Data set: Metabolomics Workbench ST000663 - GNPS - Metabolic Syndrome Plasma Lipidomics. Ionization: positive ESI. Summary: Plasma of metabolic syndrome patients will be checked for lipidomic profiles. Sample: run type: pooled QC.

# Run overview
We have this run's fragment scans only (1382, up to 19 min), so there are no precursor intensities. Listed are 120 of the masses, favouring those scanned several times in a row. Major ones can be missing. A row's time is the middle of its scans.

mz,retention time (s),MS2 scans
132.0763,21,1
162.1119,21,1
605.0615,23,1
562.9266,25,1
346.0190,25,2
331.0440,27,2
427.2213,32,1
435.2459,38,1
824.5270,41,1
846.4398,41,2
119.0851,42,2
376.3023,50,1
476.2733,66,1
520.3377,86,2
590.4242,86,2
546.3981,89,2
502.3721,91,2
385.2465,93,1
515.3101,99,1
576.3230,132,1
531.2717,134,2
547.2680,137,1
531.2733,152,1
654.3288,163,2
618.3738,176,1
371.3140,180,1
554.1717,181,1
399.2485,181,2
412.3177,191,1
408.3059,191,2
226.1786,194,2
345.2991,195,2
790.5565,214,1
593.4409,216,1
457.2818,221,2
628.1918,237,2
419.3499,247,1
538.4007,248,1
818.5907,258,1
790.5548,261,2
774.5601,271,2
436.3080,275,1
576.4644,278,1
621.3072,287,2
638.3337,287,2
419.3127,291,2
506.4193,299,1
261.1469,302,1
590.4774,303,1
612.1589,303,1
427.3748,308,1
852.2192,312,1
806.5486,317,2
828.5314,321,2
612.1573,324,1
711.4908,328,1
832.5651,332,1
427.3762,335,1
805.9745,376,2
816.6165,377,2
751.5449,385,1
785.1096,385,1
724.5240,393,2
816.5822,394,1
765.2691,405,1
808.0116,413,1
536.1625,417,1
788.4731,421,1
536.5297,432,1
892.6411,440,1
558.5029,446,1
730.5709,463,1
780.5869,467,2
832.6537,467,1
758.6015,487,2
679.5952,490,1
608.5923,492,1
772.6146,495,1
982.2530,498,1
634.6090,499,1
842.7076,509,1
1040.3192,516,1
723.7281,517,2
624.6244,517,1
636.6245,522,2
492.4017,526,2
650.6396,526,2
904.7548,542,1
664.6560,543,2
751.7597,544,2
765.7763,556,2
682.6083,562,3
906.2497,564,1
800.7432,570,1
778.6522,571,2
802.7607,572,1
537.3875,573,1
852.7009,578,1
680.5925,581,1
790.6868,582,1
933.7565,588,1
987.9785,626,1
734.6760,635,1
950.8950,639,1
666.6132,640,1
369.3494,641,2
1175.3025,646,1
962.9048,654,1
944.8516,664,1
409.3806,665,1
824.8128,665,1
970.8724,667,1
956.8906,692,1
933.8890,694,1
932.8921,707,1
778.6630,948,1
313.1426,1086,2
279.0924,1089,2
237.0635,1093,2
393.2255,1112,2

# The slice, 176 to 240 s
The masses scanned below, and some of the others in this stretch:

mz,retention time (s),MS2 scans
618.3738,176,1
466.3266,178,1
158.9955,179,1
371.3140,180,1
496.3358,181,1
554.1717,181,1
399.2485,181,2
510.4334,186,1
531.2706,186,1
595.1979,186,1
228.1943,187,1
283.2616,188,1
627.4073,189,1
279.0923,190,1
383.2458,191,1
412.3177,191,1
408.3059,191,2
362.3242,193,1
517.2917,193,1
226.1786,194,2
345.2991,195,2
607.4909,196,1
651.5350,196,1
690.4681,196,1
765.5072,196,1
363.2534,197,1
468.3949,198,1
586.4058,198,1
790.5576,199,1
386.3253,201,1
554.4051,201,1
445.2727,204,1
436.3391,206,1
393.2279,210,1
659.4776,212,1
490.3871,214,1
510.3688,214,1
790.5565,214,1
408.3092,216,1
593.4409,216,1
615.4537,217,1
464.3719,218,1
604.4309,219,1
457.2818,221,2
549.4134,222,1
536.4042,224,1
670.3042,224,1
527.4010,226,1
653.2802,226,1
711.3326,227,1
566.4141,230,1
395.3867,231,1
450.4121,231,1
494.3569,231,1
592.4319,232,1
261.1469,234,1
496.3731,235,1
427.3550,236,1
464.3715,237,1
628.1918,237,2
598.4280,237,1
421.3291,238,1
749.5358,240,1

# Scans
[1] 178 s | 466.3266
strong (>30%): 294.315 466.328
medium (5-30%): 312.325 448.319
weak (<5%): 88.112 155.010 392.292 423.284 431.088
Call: Likely formula C23H48NO6P ([M+H]+, ion C23H49NO6P+). Confidence 0.98.
Assigned peaks: 466.328 precursor; 448.319 C23H47NO5P+ (loss of H2O); 392.292 C20H43NO4P+ (loss of C3H6O2); 312.325 C20H42NO+; 294.315 C20H40N+

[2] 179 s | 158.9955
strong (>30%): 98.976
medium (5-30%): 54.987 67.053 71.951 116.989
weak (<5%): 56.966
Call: Likely inorganic or metal-containing ion. Confidence 0.80.

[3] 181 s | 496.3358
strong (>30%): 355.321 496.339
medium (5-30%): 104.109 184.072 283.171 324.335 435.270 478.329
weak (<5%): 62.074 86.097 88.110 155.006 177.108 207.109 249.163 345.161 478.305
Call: Ion formula C24H51NO7P+; adduct and structure open. Confidence 1.00. Likely class: Glycerophospholipids.
Assigned peaks: 496.339 precursor; 478.329 C24H49NO6P+ (loss of H2O); 355.321 C22H43O3+; 184.072 C5H15NO4P+

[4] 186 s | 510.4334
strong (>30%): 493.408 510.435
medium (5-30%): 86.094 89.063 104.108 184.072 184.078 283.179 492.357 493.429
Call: Losses from the precursor: NH3 to 493.408. Fragments with one fitting formula: 104.108 C5H14NO+. Often a marker: 104.108 (choline); isomers are possible. No formula scored well. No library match.

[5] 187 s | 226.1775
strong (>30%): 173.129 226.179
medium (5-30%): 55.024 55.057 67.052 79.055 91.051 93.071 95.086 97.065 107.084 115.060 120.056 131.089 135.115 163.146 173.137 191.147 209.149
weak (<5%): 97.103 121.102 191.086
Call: Ion formula C13H24NO2+; adduct and structure open. A better scan would help confirm this.

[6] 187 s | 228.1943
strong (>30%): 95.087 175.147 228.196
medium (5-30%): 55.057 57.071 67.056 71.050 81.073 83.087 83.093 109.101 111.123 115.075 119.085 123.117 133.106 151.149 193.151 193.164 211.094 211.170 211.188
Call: Ion formula C13H26NO2+; adduct and structure open. Confidence 1.00.
Assigned peaks: 228.196 precursor; 211.170 C13H23O2+ (loss of NH3); 175.147 C13H19+ (loss of 2 H2O + NH3); 151.149 C11H19+ (loss of C2H7NO2); 123.117 C9H15+; 119.085 C9H11+; 115.075 C6H11O2+; 109.101 C8H13+; 71.050 C4H7O+; 57.071 C4H9+

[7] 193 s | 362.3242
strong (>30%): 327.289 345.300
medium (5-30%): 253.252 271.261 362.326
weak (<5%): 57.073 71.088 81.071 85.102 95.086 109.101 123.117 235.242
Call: Probably MG 17:0, C20H40O4, as [M+NH4]+. Confidence 0.83.
Assigned peaks: 362.326 precursor; 345.300 C20H41O4+ (loss of NH3); 327.289 C20H39O3+ (loss of H2O + NH3); 271.261 C17H35O2+ (loss of C3H9NO2); 253.252 C17H33O+

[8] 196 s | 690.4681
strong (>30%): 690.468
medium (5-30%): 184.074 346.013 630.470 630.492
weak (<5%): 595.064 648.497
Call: Probably PS O-30:2, C36H68NO9P, as [M+H]+.

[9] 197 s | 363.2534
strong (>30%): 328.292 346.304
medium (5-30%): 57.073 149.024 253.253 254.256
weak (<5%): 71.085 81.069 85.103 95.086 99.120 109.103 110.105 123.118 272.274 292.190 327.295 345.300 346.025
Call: Tentative composition C22H35O4+. Much of the strong signal is not assigned to this ion.

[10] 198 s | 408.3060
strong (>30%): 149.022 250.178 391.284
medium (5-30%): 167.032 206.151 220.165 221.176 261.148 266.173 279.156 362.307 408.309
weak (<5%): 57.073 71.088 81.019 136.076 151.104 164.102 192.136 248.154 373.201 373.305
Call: Likely formula C24H38O4 ([M+NH4]+, ion C24H42NO4+). Confidence 0.86. Likely class: Benzene and substituted derivatives.
Assigned peaks: 408.309 precursor; 391.284 C24H39O4+ (loss of NH3); 362.307 C23H40NO2+ (loss of CH2O2); 266.173 C15H24NO3+; 221.176 C11H25O4+; 149.022 C8H5O3+

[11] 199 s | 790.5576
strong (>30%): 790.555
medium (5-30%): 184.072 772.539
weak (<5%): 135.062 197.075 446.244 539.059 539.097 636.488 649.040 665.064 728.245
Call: Tentative composition C42H81NO10P+.

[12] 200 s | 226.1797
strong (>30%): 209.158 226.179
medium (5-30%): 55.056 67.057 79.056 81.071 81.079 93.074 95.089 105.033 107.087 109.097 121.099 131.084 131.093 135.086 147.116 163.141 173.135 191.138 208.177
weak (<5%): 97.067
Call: Tentative composition C13H24NO2+. Much of the strong signal is not assigned to this ion.

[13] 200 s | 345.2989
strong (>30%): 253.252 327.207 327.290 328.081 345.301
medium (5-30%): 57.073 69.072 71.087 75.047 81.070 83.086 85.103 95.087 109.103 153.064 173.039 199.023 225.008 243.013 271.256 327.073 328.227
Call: Appears at about the same time as scan 7, and together they fit one molecule, C20H40O4, as [M+NH4]+ there and [M+H]+ here. The ion is then C20H41O4+.

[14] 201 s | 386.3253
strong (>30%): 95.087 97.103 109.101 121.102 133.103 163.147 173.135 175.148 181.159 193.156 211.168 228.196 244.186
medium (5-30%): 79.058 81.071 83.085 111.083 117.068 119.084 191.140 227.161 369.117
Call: Tentative composition C22H44NO4+. Another ion of the same compound would help confirm this.

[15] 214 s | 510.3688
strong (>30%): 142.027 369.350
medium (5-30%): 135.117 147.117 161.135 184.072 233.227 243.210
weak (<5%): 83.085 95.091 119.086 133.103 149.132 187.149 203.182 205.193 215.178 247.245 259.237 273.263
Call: Ion formula C29H53NO4P+; adduct and structure open. Confidence 0.97. Likely class: Steroids and steroid derivatives.
Assigned peaks: 369.350 C27H45+; 243.210 C18H27+; 233.227 C17H29+; 184.072 C5H15NO4P+; 147.117 C11H15+; 142.027 C2H9NO4P+; 135.117 C10H15+

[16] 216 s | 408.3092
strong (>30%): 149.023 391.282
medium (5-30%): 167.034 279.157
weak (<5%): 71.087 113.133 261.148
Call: Likely formula C24H38O4 ([M+NH4]+, ion C24H42NO4+). Confidence 0.96.
Assigned peaks: 391.282 C24H39O4+ (loss of NH3); 279.157 C16H23O4+; 167.034 C8H7O4+; 149.023 C8H5O3+
Chance of each structure for C24H38O4 [M+NH4]+: Bis(2-ethylhexyl) terephthalate, CCCCC(CC)COC(=O)c1ccc(C(=O)OCC(CC)CCCC)cc1: 0.43; bis(2-ethylhexyl) benzene-1,3-dicarboxylate, CCCCC(CC)COC(=O)c1cccc(C(=O)OCC(CC)CCCC)c1: 0.05; not listed: 0.52

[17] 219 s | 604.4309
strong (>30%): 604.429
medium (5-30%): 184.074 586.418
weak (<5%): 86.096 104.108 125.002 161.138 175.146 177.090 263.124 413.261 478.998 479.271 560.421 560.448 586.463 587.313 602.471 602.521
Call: [M+H]+ of LPC 24:2, C32H62NO7P (rule-based lipid annotation).
Assigned peaks: 604.429 precursor; 586.418 C32H61NO6P+ (loss of H2O); 184.074 C5H15NO4P+; 177.090 C11H13O2+; 104.108 C5H14NO+; 86.096 C5H12N+

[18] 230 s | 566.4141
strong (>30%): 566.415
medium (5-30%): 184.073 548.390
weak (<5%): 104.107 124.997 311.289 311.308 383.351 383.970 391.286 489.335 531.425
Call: [M+H]+ of LPC 21:0, C29H60NO7P (rule-based lipid annotation).
Assigned peaks: 566.415 precursor; 489.335 C26H50O6P+; 383.351 C24H47O3+; 184.073 C5H15NO4P+; 104.107 C5H14NO+

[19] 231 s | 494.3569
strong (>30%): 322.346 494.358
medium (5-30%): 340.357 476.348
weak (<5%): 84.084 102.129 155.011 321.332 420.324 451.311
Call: Lipid LPE O-20:1 (C25H52NO6P, [M+H]+); chains and positions are not fixed. Confidence 0.91.
Assigned peaks: 494.358 precursor; 476.348 C25H51NO5P+ (loss of H2O); 420.324 C22H47NO4P+ (loss of C3H6O2); 340.357 C22H46NO+; 322.346 C22H44N+; 155.011 C3H8O5P+

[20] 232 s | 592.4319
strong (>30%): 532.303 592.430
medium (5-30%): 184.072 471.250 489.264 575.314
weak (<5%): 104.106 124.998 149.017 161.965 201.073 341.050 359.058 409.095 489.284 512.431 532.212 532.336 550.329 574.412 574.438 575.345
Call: LPC 23:1, C31H62NO7P, [M+H]+; lysophosphatidylcholine by its class-specific fragments. The chain is known only by its carbons and double bonds.
Assigned peaks: 592.430 precursor; 184.072 C5H15NO4P+; 104.106 C5H14NO+

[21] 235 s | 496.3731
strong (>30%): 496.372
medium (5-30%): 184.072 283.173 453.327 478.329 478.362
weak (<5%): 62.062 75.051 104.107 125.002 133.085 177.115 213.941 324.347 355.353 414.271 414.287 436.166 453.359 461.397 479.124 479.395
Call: Tentative composition C25H55NO6P+. The call may need more than this one scan.

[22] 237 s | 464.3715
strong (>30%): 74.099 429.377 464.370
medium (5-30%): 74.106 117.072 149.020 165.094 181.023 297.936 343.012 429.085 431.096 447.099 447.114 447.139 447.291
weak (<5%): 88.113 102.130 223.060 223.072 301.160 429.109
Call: Likely siloxane background ion. A better scan would help confirm this. Confidence 0.93.

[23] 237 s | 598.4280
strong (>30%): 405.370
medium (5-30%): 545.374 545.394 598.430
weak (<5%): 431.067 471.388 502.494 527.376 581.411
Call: Likely formula C33H56O8 ([M+NH4]+, ion C33H60NO8+). Confidence 0.93.
Assigned peaks: 598.430 precursor; 405.370 C27H49O2+
Chance of each structure for C33H56O8 [M+NH4]+: CCCCCCCCCCCCCCCCCCCCCc1cc(O)cc(OC2OC(C(=O)O)C(O)C(O)C2O)c1 (in silico): 0.21; not listed: 0.79

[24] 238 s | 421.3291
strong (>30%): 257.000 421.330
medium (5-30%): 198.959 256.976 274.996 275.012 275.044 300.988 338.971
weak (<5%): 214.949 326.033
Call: Tentative composition C24H46NaO4+. Another ion of the same compound would help confirm this.

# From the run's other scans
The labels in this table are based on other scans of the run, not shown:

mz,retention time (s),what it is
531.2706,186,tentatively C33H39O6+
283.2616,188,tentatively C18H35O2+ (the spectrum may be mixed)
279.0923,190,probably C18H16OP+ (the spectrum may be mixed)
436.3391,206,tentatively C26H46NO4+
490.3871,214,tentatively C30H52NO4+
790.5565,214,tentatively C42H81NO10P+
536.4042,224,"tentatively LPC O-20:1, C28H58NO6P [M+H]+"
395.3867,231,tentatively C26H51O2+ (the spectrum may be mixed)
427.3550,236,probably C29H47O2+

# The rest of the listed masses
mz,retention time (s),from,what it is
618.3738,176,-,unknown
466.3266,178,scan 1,probably C23H48NO6P [M+H]+
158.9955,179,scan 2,probably an inorganic or metal-containing ion
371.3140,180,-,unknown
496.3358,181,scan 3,C24H51NO7P+
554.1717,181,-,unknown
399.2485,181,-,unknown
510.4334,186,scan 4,unknown
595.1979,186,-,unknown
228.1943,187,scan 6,C13H26NO2+
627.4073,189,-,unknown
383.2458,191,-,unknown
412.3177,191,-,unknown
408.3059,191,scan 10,probably C24H38O4 [M+NH4]+
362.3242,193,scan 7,"likely MG 17:0, C20H40O4 [M+NH4]+"
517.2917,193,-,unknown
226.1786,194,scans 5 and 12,probably C13H24NO2+
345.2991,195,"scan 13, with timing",probably [M+H]+ of the molecule that gives 362.3242 (likely MG 17:0)
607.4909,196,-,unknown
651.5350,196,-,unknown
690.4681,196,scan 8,"likely PS O-30:2, C36H68NO9P [M+H]+"
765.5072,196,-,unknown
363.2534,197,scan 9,tentatively C22H35O4+ (the spectrum may be mixed)
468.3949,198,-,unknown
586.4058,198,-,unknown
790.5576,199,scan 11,tentatively C42H81NO10P+
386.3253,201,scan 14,tentatively C22H44NO4+
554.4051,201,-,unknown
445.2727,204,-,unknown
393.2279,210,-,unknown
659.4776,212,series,"likely an ethoxylated polymer, one of a series with steps of C2H4O"
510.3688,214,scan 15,C29H53NO4P+
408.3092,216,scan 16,probably C24H38O4 [M+NH4]+
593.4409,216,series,"likely an ethoxylated polymer, one of a series with steps of C2H4O"
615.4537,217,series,"likely an ethoxylated polymer, one of a series with steps of C2H4O"
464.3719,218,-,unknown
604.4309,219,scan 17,"LPC 24:2, C32H62NO7P [M+H]+"
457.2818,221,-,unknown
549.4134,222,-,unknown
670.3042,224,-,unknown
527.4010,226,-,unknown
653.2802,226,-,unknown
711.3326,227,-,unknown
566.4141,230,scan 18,"LPC 21:0, C29H60NO7P [M+H]+"
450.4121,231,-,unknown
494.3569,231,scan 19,"LPE O-20:1, C25H52NO6P [M+H]+"
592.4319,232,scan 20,"LPC 23:1, C31H62NO7P [M+H]+"
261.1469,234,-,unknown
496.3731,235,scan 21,tentatively C25H55NO6P+
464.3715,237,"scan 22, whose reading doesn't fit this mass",unknown
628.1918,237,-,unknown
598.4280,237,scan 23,probably C33H56O8 [M+NH4]+
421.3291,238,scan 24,tentatively C24H46NaO4+
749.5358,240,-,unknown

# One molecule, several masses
- At 193 s, 2 masses probably come from one molecule, likely MG 17:0 (C20H40O4): 362.3242 [M+NH4]+ and 345.2991 [M+H]+.